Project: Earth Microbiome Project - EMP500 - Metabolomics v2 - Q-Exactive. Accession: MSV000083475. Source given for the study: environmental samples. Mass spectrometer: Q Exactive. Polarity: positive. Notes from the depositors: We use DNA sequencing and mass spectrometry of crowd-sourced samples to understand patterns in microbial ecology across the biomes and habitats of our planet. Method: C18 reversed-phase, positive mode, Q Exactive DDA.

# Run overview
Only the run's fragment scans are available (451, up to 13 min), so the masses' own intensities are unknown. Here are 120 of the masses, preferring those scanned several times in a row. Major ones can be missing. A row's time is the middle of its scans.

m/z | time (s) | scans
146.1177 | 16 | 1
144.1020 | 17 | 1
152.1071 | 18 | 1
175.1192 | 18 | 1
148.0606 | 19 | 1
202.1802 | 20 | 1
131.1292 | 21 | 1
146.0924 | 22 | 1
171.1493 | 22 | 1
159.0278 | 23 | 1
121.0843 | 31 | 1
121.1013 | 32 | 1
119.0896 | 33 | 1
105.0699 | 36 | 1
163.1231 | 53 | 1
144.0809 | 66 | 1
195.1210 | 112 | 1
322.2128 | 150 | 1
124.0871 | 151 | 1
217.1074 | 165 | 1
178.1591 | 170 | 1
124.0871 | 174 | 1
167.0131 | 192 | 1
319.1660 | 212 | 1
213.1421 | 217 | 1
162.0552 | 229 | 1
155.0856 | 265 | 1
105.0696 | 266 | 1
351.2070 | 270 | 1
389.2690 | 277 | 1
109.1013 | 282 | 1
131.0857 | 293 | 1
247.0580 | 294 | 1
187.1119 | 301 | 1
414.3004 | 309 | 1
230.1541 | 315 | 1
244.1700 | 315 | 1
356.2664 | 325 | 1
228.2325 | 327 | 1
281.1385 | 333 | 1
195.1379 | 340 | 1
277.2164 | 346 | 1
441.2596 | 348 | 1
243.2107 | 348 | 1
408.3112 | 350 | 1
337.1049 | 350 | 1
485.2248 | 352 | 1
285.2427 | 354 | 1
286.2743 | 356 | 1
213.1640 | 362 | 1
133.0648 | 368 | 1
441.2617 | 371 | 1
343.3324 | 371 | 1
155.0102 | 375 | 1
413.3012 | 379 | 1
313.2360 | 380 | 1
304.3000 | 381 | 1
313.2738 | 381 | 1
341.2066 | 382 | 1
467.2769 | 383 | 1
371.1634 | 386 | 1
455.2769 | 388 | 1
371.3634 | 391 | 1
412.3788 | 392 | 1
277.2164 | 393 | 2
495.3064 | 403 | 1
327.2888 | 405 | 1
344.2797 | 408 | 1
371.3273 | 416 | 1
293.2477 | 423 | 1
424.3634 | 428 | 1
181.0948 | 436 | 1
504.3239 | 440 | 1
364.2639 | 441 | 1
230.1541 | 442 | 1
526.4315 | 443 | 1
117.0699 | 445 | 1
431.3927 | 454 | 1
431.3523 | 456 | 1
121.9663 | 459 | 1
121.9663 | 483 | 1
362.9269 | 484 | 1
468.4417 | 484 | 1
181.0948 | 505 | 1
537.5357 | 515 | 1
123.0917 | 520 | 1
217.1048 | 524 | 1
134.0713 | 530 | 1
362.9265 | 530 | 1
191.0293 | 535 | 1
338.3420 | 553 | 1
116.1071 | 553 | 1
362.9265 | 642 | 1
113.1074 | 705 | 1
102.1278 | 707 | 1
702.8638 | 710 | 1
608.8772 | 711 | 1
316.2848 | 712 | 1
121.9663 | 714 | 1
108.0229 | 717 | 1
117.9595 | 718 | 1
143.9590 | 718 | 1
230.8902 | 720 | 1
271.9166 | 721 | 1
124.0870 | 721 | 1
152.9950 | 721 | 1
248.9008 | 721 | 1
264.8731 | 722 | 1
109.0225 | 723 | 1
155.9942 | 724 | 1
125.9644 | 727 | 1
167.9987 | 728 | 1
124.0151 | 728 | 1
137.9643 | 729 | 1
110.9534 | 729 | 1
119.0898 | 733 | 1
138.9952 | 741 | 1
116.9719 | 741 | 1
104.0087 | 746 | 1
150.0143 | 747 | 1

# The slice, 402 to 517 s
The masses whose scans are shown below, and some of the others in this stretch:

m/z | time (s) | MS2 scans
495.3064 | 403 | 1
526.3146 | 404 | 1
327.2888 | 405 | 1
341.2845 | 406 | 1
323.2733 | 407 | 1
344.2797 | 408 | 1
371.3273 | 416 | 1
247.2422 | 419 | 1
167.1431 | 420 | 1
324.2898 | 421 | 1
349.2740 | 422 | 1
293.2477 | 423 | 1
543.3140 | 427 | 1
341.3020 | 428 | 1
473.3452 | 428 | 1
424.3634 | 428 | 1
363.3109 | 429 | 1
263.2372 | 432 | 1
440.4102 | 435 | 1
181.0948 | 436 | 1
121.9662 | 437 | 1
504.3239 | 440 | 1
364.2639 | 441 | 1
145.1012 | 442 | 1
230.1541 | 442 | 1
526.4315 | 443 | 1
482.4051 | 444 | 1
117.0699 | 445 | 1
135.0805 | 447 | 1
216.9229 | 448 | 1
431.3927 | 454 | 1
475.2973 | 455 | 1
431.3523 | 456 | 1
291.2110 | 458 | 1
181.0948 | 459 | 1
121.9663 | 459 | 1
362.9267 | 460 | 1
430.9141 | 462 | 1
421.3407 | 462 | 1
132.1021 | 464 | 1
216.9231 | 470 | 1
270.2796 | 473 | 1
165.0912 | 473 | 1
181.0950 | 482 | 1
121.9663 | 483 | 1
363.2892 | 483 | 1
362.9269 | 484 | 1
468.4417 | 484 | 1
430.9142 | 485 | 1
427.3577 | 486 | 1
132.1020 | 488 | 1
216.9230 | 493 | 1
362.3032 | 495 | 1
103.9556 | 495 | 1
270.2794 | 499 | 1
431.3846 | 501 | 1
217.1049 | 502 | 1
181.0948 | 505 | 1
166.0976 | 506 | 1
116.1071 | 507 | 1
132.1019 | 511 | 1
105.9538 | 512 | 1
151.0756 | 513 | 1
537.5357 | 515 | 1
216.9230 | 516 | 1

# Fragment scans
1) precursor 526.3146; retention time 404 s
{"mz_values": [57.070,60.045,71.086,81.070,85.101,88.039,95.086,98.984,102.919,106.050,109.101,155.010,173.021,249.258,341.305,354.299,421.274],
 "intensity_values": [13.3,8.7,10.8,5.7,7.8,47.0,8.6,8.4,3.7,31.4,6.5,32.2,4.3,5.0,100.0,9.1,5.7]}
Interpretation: C24H48NO9P, [M+H]+: LPS 18:0 or an isomer (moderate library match). Class: lysophosphatidylserine.
Peak formulas, by exact mass: 95.086 C7H11+; 98.984 H4O4P+; 106.050 C3H8NO3+; 109.101 C8H13+; 155.010 C3H8O5P+; 173.021 C3H10O6P+; 341.305 C21H41O3+

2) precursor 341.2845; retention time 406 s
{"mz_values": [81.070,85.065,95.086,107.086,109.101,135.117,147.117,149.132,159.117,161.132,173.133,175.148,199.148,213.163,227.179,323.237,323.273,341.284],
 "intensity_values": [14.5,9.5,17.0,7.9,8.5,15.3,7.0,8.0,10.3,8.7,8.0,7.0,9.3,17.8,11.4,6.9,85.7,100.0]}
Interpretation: Ion formula C24H37O+; adduct and structure open. Likely class: Steroids and steroid derivatives.
Chance of each structure: CC(CCC=O)C1CCC2C3CCC4CC(O)CCC4(C)C3=CCC12C as [M+H-H2O]+, p=4%; CC(=O)CCCC1CCC2C3CC=C4CC(O)CCC4(C)C3CCC12C as [M+H-H2O]+, p=3%; Lithocholic acid, CC(CCC(=O)O)C1CCC2C3CCC4CC(O)CCC4(C)C3CCC12C as [M+H-2H2O]+, p=3%; none of these, p=90%
Peak formulas, by exact mass: 81.070 C6H9+; 85.065 C5H9O+; 95.086 C7H11+; 107.086 C8H11+; 109.101 C8H13+; 135.117 C10H15+; 147.117 C11H15+; 149.132 C11H17+; 159.117 C12H15+; 161.132 C12H17+; 173.133 C13H17+; 175.148 C13H19+; 199.148 C15H19+; 213.163 C16H21+; 227.179 C17H23+; 323.273 C24H35+ loss of H2O; 341.284 C24H37O+ (precursor)

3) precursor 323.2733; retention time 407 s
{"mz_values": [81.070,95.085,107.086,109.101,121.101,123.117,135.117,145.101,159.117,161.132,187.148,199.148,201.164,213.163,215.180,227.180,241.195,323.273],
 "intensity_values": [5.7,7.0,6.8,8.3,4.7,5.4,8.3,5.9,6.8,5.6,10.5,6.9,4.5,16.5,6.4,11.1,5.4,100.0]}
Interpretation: Ion formula C24H35+; adduct and structure open.
Peak formulas, by exact mass: 81.070 C6H9+; 95.085 C7H11+; 107.086 C8H11+; 109.101 C8H13+; 121.101 C9H13+; 123.117 C9H15+; 135.117 C10H15+; 145.101 C11H13+; 159.117 C12H15+; 161.132 C12H17+; 187.148 C14H19+; 199.148 C15H19+; 201.164 C15H21+; 213.163 C16H21+; 215.180 C16H23+; 227.180 C17H23+ loss of C7H12; 241.195 C18H25+ loss of C6H10; 323.273 C24H35+ (precursor)

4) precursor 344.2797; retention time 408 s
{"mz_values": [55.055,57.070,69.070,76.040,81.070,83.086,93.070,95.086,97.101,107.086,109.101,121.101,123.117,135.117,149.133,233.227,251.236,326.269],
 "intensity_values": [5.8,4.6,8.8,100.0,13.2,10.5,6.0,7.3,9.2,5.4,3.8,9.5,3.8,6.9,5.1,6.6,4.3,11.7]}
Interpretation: Ion formula C19H38NO4+; adduct and structure open. Likely class: Carboxylic acids and derivatives.
Peak formulas, by exact mass: 55.055 C4H7+; 57.070 C4H9+; 69.070 C5H9+; 76.040 C2H6NO2+; 81.070 C6H9+; 83.086 C6H11+; 93.070 C7H9+; 95.086 C7H11+; 97.101 C7H13+; 107.086 C8H11+; 121.101 C9H13+; 135.117 C10H15+; 149.133 C11H17+; 233.227 C17H29+; 326.269 C19H36NO3+ loss of H2O

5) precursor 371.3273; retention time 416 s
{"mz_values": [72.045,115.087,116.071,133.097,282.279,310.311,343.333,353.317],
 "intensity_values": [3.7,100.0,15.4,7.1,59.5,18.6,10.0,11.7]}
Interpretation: Ion formula C21H43N2O3+; adduct and structure open.
Peak formulas, by exact mass: 115.087 C5H11N2O+; 116.071 C5H10NO2+; 133.097 C5H13N2O2+; 282.279 C18H36NO+ loss of C3H7NO2; 310.311 C20H40NO+ loss of CH3NO2; 343.333 C20H43N2O2+ loss of CO; 353.317 C21H41N2O2+ loss of H2O

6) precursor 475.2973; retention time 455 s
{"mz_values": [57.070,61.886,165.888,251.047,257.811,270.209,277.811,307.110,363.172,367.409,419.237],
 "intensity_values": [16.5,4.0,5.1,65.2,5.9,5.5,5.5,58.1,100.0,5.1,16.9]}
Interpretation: [M+H]+ of C28H43O4P; best candidate, uncertain: bis(2,4-ditert-butylphenyl) hydrogen phosphate, CC(C)(C)c1ccc(OP(=O)(O)Oc2ccc(C(C)(C)C)cc2C(C)(C)C)c(C(C)(C)C)c1. Likely class: Organic phosphoric acids and derivatives.
Chance of each structure for C28H43O4P [M+H]+: bis(2,4-ditert-butylphenyl) hydrogen phosphate, CC(C)(C)c1ccc(OP(=O)(O)Oc2ccc(C(C)(C)C)cc2C(C)(C)C)c(C(C)(C)C)c1, p=58%; none of these, p=42%
Peak formulas, by exact mass: 57.070 C4H9+; 251.047 C12H12O4P+; 307.110 C16H20O4P+; 363.172 C20H28O4P+

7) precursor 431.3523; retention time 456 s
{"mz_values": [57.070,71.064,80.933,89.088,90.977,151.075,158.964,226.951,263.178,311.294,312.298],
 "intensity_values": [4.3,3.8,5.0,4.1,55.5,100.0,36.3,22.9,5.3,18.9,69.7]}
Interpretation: Tentative composition C28H47O3+. Some main peaks are unassigned, so the spectrum may be mixed.

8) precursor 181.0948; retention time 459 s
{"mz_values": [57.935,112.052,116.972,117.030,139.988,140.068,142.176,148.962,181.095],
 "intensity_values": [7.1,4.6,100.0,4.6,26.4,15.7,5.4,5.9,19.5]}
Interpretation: Tentative composition C7H14N2NaO2+. Some main peaks are unassigned, so the spectrum may be mixed.

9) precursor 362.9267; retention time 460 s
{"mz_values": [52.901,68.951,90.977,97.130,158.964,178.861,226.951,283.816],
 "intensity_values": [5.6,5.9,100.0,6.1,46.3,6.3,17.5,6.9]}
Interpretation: Likely salt cluster ion.

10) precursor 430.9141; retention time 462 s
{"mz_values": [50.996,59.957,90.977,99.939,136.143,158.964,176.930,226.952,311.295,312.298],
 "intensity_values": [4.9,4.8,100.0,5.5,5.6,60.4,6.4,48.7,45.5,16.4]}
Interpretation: Likely salt cluster ion.

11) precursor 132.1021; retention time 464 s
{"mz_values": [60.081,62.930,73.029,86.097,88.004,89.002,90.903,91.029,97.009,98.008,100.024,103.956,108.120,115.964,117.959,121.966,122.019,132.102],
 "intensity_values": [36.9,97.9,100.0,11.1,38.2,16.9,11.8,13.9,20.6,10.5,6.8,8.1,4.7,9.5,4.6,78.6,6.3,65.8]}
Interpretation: Ion C6H14NO2+, likely [M]+ of C6H14NO2; structure open. Some main peaks are unassigned, so the spectrum may be mixed.

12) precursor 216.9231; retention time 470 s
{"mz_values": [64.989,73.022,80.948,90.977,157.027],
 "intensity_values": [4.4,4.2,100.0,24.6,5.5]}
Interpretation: Likely salt cluster ion: C2H2O4ClNa4+.

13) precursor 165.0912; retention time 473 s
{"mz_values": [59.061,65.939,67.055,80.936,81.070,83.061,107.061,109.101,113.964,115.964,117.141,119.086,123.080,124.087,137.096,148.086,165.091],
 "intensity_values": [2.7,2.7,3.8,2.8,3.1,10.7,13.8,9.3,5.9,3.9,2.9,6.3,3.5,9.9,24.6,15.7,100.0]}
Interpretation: Ion C10H13O2+, likely [M+H]+ of C10H12O2; structure open.

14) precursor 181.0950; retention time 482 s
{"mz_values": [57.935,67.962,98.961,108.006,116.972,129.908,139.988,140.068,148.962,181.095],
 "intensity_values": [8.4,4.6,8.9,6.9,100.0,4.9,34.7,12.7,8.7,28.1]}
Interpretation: Tentative composition C7H14N2NaO2+. Some main peaks are unassigned, so the spectrum may be mixed.

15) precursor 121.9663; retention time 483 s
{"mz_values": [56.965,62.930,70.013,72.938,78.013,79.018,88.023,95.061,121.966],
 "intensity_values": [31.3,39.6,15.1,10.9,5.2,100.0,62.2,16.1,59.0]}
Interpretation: Formula: undetermined. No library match.

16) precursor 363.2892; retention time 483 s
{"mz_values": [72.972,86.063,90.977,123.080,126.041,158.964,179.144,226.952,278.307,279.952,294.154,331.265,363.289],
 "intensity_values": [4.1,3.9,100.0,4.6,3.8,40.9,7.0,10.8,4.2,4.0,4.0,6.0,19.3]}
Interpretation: Ion formula C23H39O3+; adduct and structure open. A better scan would help confirm this. Some main peaks are unassigned, so the spectrum may be mixed.

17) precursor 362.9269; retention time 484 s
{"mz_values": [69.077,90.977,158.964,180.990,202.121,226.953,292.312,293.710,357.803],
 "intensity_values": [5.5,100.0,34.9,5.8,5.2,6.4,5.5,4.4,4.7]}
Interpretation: Likely salt cluster ion.

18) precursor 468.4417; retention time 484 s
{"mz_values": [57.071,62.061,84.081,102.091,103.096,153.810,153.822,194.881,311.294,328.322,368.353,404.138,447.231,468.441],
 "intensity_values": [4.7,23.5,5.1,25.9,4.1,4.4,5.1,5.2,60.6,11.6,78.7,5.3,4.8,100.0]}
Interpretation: [M+H]+ of C29H57NO3; probably CCCCCCCCCCCCCCCCCC(=O)OCCN1C(C)(C)CC(O)CC1(C)C or a near isomer. Likely class: Fatty Acyls.
Peak formulas, by exact mass: 57.071 C4H9+; 62.061 C2H8NO+; 84.081 C5H10N+; 102.091 C5H12NO+; 311.294 C20H39O2+; 368.353 C23H46NO2+; 468.441 C29H58NO3+ (precursor)

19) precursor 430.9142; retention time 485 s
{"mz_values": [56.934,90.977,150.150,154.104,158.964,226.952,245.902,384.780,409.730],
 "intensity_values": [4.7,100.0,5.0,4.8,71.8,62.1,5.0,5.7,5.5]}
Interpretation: Likely salt cluster ion.

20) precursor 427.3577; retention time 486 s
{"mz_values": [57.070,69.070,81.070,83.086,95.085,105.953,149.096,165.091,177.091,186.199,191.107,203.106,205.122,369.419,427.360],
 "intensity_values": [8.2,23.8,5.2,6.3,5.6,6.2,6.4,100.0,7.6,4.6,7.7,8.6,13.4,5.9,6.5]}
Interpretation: Ion C29H47O2+, likely [M+H]+ of C29H46O2; structure open. Likely class: Prenol lipids.
Chance of each structure for C29H46O2 [M+H]+: CC(C)=CCCC(C)=CCCC(C)CCCC1(C)CCc2c(C)c(O)c(C)c(C)c2O1, p=49%; none of these, p=51%
Peak formulas, by exact mass: 57.070 C4H9+; 69.070 C5H9+; 81.070 C6H9+; 83.086 C6H11+; 95.085 C7H11+; 149.096 C10H13O+; 165.091 C10H13O2+; 177.091 C11H13O2+; 191.107 C12H15O2+; 203.106 C13H15O2+; 205.122 C13H17O2+; 427.360 C29H47O2+ (precursor)

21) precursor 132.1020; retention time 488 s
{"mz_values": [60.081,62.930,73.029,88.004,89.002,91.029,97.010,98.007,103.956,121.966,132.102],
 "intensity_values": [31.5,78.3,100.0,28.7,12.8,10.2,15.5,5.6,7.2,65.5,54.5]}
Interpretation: Ion C6H14NO2+, likely [M]+ of C6H14NO2; structure open. Some main peaks are unassigned, so the spectrum may be mixed.

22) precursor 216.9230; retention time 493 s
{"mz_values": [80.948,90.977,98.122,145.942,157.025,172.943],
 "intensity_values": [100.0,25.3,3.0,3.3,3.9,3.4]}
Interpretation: Likely salt cluster ion: C2H2O4ClNa4+.

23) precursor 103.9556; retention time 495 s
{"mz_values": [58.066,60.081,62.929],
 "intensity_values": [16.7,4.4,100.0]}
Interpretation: Likely inorganic or metal-containing ion. A better scan would help confirm this.

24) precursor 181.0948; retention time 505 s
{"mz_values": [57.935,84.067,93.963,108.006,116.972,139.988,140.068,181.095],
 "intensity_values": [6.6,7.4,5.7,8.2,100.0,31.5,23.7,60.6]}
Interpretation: Tentative composition C7H14N2NaO2+. Some main peaks are unassigned, so the spectrum may be mixed.

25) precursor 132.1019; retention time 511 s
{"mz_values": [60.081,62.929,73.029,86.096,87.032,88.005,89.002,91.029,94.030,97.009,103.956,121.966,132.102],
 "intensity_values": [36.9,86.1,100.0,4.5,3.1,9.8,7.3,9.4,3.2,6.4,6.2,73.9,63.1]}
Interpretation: Ion C6H14NO2+, likely [M]+ of C6H14NO2; structure open.

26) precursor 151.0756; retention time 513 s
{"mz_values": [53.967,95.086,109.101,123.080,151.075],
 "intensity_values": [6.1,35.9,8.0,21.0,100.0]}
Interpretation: Ion C9H11O2+, likely [M+H]+ of C9H10O2; structure open.
Chance of each structure for C9H10O2 [M+H]+: 7,7-dimethylbicyclo[4.1.0]hept-3-ene-2,5-dione, CC1(C)C2C(=O)C=CC(=O)C21, p=24%; 4,11-dioxatricyclo[6.2.1.02,7]undeca-6,9-diene, C1=CC2OC1C1=CCOCC12, p=12%; 2-Ethyl-4-(2-furanyl)-2-propenal, CCC(C=O)=Cc1ccco1, p=12%; 3-(3-methyl-2-oxocyclopent-3-en-1-yl)prop-2-enal, CC1=CCC(C=CC=O)C1=O, p=10%; none of these, p=42%
Peak formulas, by exact mass: 95.086 C7H11+ loss of C2O2; 123.080 C8H11O+ loss of CO; 151.075 C9H11O2+ (precursor)

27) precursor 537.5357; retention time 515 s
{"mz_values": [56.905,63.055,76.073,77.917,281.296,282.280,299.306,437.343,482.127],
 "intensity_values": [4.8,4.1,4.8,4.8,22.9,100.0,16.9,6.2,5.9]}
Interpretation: [M+H]+ of C34H68N2O2; probably N-[2-(hexadecanoylamino)ethyl]hexadecanamide, CCCCCCCCCCCCCCCC(=O)NCCNC(=O)CCCCCCCCCCCCCCC or a near isomer. Likely class: Fatty Acyls.
Peak formulas, by exact mass: 281.296 C18H37N2+; 282.280 C18H36NO+; 299.306 C18H39N2O+

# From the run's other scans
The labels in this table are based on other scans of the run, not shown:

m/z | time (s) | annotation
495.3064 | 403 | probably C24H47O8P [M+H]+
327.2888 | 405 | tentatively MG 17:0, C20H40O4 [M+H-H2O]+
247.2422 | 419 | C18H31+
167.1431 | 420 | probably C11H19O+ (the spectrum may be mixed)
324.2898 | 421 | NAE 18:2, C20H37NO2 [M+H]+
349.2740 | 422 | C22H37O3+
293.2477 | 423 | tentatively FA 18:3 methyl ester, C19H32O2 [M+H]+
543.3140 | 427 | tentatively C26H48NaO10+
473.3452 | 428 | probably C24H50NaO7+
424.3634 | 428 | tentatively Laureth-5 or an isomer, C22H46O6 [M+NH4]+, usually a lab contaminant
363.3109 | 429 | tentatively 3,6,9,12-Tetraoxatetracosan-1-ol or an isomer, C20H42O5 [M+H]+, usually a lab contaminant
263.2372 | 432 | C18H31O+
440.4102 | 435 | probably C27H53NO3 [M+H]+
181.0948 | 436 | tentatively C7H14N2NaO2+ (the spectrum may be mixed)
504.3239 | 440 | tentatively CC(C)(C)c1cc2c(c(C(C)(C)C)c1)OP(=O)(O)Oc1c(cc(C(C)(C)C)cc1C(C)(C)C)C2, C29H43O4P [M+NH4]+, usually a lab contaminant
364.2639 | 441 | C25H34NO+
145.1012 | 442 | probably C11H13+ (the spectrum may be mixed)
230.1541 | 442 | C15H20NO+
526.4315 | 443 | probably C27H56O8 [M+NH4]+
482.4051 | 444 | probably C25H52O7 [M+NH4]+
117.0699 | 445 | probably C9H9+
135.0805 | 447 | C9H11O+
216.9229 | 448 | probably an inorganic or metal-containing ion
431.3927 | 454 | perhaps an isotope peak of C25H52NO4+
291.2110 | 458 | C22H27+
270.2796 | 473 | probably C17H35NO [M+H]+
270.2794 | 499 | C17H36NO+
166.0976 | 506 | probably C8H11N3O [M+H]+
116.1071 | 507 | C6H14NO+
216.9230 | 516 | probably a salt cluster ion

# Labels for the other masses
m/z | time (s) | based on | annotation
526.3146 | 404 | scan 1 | tentatively LPS 18:0 or an isomer, C24H48NO9P [M+H]+
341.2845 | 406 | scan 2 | C24H37O+
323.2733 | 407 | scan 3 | C24H35+
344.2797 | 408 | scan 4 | C19H38NO4+
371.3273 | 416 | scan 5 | C21H43N2O3+
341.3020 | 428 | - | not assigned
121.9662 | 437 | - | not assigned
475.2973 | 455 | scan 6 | tentatively bis(2,4-ditert-butylphenyl) hydrogen phosphate, C28H43O4P [M+H]+, usually a lab contaminant
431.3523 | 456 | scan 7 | tentatively C28H47O3+ (the spectrum may be mixed)
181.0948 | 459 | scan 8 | tentatively C7H14N2NaO2+ (the spectrum may be mixed)
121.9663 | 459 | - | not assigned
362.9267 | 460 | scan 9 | probably a salt cluster ion
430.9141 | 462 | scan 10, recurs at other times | probably a salt cluster ion (perhaps background, or a peak's tail)
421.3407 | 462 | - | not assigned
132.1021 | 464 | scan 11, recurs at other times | probably C6H14NO2 [M]+ (the spectrum may be mixed) (perhaps background, or a peak's tail)
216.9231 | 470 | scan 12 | probably a salt cluster ion
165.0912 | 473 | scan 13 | probably C10H12O2 [M+H]+
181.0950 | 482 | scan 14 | tentatively C7H14N2NaO2+ (the spectrum may be mixed)
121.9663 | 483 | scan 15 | not assigned
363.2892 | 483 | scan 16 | probably C23H39O3+ (the spectrum may be mixed)
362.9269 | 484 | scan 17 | probably a salt cluster ion
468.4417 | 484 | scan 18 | likely CCCCCCCCCCCCCCCCCC(=O)OCCN1C(C)(C)CC(O)CC1(C)C or an isomer, C29H57NO3 [M+H]+, usually a lab contaminant
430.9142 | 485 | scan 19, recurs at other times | probably a salt cluster ion (perhaps background, or a peak's tail)
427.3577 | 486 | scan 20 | probably C29H46O2 [M+H]+
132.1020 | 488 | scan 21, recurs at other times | probably C6H14NO2 [M]+ (the spectrum may be mixed) (perhaps background, or a peak's tail)
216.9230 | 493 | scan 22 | probably a salt cluster ion
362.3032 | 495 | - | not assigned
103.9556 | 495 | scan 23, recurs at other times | probably an inorganic or metal-containing ion (perhaps background, or a peak's tail)
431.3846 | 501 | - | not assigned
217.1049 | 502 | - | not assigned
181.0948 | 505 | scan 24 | tentatively C7H14N2NaO2+ (the spectrum may be mixed)
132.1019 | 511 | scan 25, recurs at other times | probably C6H14NO2 [M]+ (perhaps background, or a peak's tail)
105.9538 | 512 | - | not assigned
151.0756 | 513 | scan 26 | probably C9H10O2 [M+H]+
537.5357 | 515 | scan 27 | likely N-[2-(hexadecanoylamino)ethyl]hexadecanamide or an isomer, C34H68N2O2 [M+H]+, usually a lab contaminant